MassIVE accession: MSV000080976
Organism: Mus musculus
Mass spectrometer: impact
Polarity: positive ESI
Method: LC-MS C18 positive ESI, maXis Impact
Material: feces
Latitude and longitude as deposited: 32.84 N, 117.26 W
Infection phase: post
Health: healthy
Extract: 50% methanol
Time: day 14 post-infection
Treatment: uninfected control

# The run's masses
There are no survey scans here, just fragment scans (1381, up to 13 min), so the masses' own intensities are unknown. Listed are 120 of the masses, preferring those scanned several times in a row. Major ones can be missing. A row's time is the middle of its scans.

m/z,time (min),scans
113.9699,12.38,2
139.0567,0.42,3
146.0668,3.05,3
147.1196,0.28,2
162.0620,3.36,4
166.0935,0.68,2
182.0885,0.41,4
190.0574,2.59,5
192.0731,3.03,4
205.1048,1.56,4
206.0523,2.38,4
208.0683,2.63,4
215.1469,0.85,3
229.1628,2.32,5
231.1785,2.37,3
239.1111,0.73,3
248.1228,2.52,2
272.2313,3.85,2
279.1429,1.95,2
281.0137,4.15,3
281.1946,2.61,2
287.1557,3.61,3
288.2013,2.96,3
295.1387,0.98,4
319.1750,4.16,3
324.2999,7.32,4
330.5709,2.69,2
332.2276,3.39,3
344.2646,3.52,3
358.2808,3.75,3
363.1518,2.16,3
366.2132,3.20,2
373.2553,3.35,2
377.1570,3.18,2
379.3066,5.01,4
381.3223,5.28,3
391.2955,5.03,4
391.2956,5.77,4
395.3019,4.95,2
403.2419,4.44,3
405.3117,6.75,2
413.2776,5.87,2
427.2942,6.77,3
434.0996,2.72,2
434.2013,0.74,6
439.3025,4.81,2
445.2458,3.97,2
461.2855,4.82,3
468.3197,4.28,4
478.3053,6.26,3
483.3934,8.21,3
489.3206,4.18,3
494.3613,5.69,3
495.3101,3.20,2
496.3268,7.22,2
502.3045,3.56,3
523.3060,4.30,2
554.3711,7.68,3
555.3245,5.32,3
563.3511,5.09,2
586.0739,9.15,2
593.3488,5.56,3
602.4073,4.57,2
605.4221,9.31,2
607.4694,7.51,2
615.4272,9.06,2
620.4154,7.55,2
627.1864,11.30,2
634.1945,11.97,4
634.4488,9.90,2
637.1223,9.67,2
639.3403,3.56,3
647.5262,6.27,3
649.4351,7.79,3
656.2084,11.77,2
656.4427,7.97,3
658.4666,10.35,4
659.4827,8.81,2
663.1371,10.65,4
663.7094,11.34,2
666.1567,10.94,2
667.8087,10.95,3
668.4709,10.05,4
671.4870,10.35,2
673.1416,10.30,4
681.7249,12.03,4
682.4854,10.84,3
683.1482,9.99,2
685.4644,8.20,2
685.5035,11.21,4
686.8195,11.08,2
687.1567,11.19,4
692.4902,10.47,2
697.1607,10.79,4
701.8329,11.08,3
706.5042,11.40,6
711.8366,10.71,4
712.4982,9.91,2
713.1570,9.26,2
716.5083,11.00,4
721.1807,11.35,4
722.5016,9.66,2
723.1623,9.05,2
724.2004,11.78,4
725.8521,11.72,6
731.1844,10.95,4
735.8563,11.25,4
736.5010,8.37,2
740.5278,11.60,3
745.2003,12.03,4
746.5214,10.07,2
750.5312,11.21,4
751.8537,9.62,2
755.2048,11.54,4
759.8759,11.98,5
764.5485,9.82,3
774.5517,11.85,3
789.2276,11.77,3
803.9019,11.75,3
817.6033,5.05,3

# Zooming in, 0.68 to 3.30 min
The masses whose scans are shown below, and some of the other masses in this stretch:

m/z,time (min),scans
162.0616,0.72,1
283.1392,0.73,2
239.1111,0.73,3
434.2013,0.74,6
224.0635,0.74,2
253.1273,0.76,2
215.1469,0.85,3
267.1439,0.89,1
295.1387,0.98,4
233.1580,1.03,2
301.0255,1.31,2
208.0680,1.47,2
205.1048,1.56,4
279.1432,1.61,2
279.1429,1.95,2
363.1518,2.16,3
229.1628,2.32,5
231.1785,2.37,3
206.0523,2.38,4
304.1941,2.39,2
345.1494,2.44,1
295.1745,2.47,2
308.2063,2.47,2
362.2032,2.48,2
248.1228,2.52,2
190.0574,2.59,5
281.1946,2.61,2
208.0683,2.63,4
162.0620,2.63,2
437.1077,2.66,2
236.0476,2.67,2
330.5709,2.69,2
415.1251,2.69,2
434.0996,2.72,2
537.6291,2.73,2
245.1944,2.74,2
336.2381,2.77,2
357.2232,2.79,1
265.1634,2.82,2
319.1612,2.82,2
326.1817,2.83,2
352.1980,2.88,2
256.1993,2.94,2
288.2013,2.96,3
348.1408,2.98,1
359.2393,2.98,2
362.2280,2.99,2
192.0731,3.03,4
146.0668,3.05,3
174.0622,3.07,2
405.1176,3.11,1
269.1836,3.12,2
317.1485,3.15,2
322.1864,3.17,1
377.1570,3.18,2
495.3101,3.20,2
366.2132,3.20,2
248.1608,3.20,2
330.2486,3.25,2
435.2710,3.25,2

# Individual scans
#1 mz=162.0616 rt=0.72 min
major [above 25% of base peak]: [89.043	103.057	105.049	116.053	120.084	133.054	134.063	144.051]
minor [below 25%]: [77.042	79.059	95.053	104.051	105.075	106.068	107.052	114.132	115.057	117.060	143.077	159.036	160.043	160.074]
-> C6H12NO2S+; most likely C6H11NO2S as [M+H]+. No structure assigned.

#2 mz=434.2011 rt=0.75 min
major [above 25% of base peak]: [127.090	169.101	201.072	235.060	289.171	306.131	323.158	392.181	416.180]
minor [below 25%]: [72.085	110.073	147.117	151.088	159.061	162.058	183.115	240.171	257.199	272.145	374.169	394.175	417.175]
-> Precursor loses NH3 to 417.175.

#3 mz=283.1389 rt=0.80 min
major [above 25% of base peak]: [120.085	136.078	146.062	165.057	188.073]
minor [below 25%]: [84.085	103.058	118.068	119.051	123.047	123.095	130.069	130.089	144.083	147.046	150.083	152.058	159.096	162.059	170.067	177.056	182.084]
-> Unknown.

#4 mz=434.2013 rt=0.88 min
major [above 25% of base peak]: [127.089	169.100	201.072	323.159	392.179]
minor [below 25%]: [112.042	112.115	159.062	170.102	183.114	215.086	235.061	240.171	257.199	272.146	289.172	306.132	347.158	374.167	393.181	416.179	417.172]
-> Precursor loses C6H10O5 to 272.146.

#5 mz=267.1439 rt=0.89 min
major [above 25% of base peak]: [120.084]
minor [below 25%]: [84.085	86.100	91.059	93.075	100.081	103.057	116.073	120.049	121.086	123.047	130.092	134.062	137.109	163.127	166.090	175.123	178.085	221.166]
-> Low-mass fragments fit 137.109 C8H13N2+, 116.073 C5H10NO2+.

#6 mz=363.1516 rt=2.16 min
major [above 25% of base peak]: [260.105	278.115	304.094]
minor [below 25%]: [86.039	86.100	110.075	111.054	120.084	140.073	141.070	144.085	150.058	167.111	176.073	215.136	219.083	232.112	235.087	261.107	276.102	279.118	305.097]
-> Ranked ion formulas (unconfirmed): C15H28N2O4PS+ 0.09.

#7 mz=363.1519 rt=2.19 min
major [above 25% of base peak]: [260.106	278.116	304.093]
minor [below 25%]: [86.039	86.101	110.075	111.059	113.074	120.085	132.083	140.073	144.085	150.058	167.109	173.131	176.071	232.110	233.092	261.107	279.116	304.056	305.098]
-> Ranked ion formulas (unconfirmed): C15H28N2O4PS+ 0.09.

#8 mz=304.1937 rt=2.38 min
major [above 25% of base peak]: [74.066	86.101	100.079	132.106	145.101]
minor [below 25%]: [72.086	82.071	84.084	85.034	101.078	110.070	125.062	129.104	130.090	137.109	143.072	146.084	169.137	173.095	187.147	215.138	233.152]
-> Low-mass fragments fit 137.109 C8H13N2+, 129.104 C6H13N2O+.

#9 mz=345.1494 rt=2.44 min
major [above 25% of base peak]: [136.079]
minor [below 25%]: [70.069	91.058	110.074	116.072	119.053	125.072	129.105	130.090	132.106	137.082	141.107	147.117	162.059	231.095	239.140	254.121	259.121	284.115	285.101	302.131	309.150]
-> Best ion formula, uncertain: C18H21N2O5+. A better scan would help confirm this. Much of the strong signal is not assigned to this ion.

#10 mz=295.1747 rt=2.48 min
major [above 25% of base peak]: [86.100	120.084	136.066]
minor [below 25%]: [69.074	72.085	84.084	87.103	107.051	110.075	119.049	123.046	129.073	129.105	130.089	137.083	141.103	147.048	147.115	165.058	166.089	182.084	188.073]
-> Low-mass fragments fit 130.089 C6H12NO2+, 107.051 C7H7O+.

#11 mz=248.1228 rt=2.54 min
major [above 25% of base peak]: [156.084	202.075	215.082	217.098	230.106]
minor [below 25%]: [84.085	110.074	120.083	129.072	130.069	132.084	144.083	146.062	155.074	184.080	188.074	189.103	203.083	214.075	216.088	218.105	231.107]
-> Likely metal adduct ion. Confidence 0.51.

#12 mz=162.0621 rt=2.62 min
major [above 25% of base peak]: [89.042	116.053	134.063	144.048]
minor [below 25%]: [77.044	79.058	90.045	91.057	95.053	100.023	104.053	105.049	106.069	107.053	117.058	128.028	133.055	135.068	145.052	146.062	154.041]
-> C6H12NO2S+; most likely C6H11NO2S as [M+H]+. No structure assigned. Confidence 0.83.
Peak formulas, by exact mass: m/z 89.042 C4H9S+ loss of C2H3NO2; m/z 106.069 C4H12NS+ loss of C2O2; m/z 107.053 C4H11OS+ loss of C2HNO; m/z 116.053 C5H10NS+ loss of CH2O2; m/z 134.063 C5H12NOS+ loss of CO; m/z 144.048 C6H10NOS+ loss of H2O

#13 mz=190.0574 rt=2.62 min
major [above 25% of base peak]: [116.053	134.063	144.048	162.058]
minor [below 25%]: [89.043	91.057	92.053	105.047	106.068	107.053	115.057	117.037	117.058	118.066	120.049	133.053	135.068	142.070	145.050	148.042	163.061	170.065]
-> Reads as aluminium adduct ion (AlC10H11O2+). Confidence 0.58.

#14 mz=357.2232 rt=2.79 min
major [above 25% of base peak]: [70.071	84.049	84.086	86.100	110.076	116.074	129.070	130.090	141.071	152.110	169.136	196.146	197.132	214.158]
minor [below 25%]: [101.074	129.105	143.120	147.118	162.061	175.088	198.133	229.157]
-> Low-mass fragments fit 147.118 C11H15+, 141.071 C11H9+.

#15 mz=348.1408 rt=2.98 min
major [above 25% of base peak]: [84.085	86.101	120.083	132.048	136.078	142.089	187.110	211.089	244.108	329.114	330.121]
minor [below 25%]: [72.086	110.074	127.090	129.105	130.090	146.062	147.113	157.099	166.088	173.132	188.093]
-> Low-mass fragments fit 147.113 C6H15N2O2+.

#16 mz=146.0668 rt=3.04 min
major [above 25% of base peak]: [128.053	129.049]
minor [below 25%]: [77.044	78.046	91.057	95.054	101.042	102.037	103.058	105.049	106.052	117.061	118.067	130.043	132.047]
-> C6H12NOS+; most likely C6H11NOS as [M+H]+. No structure assigned. Confidence 0.88.
Peak formulas, by exact mass: m/z 91.057 C4H11S+ loss of C2HNO; m/z 128.053 C6H10NS+ loss of H2O

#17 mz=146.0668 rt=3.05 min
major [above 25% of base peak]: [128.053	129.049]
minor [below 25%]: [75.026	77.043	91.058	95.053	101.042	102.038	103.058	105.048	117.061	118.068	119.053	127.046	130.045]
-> C6H12NOS+; most likely C6H11NOS as [M+H]+. No structure assigned. Confidence 0.88.
Peak formulas, by exact mass: m/z 91.058 C4H11S+ loss of C2HNO; m/z 101.042 C5H9S+ loss of CH3NO; m/z 118.068 C5H12NS+ loss of CO; m/z 128.053 C6H10NS+ loss of H2O

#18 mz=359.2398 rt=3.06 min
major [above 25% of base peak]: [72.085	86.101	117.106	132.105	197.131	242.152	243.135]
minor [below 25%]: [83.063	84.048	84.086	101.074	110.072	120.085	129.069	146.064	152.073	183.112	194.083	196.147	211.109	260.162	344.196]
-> Low-mass fragments fit 152.073 C8H10NO2+.

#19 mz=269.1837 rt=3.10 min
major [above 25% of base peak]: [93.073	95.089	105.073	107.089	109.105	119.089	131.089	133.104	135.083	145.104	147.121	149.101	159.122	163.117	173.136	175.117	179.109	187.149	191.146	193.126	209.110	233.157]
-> No confident match or formula.

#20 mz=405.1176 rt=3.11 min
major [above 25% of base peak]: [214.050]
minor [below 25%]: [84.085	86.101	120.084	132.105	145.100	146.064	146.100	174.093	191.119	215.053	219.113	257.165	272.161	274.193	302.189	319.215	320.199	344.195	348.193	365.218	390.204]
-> Best ion formula, uncertain: C14H26N2NaO6S2+. Another ion of the same compound would help confirm this. Confidence 0.52.
Peak formulas, by exact mass: m/z 120.084 C5H14NS+; m/z 146.064 C6H12NOS+; m/z 146.100 C7H16NS+; m/z 174.093 C11H12NO+; m/z 191.119 C11H15N2O+; m/z 257.165 C11H26N2NaOS+

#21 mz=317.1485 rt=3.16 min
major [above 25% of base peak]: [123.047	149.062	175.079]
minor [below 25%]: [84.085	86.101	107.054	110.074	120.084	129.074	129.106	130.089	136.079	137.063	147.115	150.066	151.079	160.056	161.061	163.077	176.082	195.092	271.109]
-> Best ion formula, uncertain: C15H22N2NaO4+. Another ion of the same compound would help confirm this. Much of the strong signal is not assigned to this ion.

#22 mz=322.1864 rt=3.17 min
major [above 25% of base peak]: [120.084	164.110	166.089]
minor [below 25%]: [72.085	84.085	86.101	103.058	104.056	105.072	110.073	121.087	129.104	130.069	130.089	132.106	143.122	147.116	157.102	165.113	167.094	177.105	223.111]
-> Low-mass fragments fit 157.102 C12H13+, 129.104 C6H13N2O+. Ranked ion formulas (unconfirmed): C18H28NO2S+ 0.12.

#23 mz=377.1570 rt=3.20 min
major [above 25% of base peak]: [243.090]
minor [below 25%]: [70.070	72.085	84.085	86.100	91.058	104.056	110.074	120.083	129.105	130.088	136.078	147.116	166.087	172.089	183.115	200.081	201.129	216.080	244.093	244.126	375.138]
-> Low-mass fragments fit 130.088 C6H12NO2+.

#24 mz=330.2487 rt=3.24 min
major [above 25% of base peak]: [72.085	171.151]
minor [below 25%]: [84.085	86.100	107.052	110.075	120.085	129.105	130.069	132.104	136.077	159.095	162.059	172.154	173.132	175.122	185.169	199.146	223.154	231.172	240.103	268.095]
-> Low-mass fragments fit 132.104 C6H14NO2+.

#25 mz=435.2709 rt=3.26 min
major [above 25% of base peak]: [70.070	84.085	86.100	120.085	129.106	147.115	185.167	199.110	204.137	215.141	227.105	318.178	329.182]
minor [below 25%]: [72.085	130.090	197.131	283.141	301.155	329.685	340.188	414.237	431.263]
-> Unassigned.

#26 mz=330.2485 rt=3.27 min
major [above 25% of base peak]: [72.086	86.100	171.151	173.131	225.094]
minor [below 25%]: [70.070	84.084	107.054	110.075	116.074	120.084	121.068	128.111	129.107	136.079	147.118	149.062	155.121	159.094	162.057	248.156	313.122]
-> No confident match or formula.

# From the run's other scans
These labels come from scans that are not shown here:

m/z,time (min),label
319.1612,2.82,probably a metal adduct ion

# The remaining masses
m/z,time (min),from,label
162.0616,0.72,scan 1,probably C6H11NO2S [M+H]+
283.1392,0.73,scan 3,unknown
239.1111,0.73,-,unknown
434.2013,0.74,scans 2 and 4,unknown
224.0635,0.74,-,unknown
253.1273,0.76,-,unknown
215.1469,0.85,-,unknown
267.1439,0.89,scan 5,unknown
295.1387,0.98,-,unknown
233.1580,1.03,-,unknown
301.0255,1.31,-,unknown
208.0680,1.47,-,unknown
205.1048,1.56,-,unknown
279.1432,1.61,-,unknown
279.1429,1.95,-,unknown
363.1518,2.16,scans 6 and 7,unknown
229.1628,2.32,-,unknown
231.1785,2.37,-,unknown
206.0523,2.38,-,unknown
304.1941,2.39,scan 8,unknown
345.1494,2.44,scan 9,tentatively C18H21N2O5+ (the spectrum may be mixed)
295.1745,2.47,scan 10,unknown
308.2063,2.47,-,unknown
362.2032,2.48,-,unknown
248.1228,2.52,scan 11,probably a metal adduct ion
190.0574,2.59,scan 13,probably an aluminium adduct ion
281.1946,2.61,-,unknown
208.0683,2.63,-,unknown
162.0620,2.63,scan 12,probably C6H11NO2S [M+H]+
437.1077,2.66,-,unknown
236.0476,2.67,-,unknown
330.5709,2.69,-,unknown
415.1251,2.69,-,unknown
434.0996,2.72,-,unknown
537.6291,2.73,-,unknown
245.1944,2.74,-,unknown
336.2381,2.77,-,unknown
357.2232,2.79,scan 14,unknown
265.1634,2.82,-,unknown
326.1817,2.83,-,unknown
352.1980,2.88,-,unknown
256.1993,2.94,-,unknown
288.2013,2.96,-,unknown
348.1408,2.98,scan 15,unknown
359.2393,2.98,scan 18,unknown
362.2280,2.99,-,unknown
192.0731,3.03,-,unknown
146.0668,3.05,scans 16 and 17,probably C6H11NOS [M+H]+
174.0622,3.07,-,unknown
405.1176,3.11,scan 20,tentatively C14H26N2NaO6S2+
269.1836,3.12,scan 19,unknown
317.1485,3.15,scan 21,tentatively C15H22N2NaO4+ (the spectrum may be mixed)
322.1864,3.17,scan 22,unknown
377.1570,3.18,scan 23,unknown
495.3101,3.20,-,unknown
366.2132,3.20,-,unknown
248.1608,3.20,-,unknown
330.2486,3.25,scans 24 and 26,unknown
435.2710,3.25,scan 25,unknown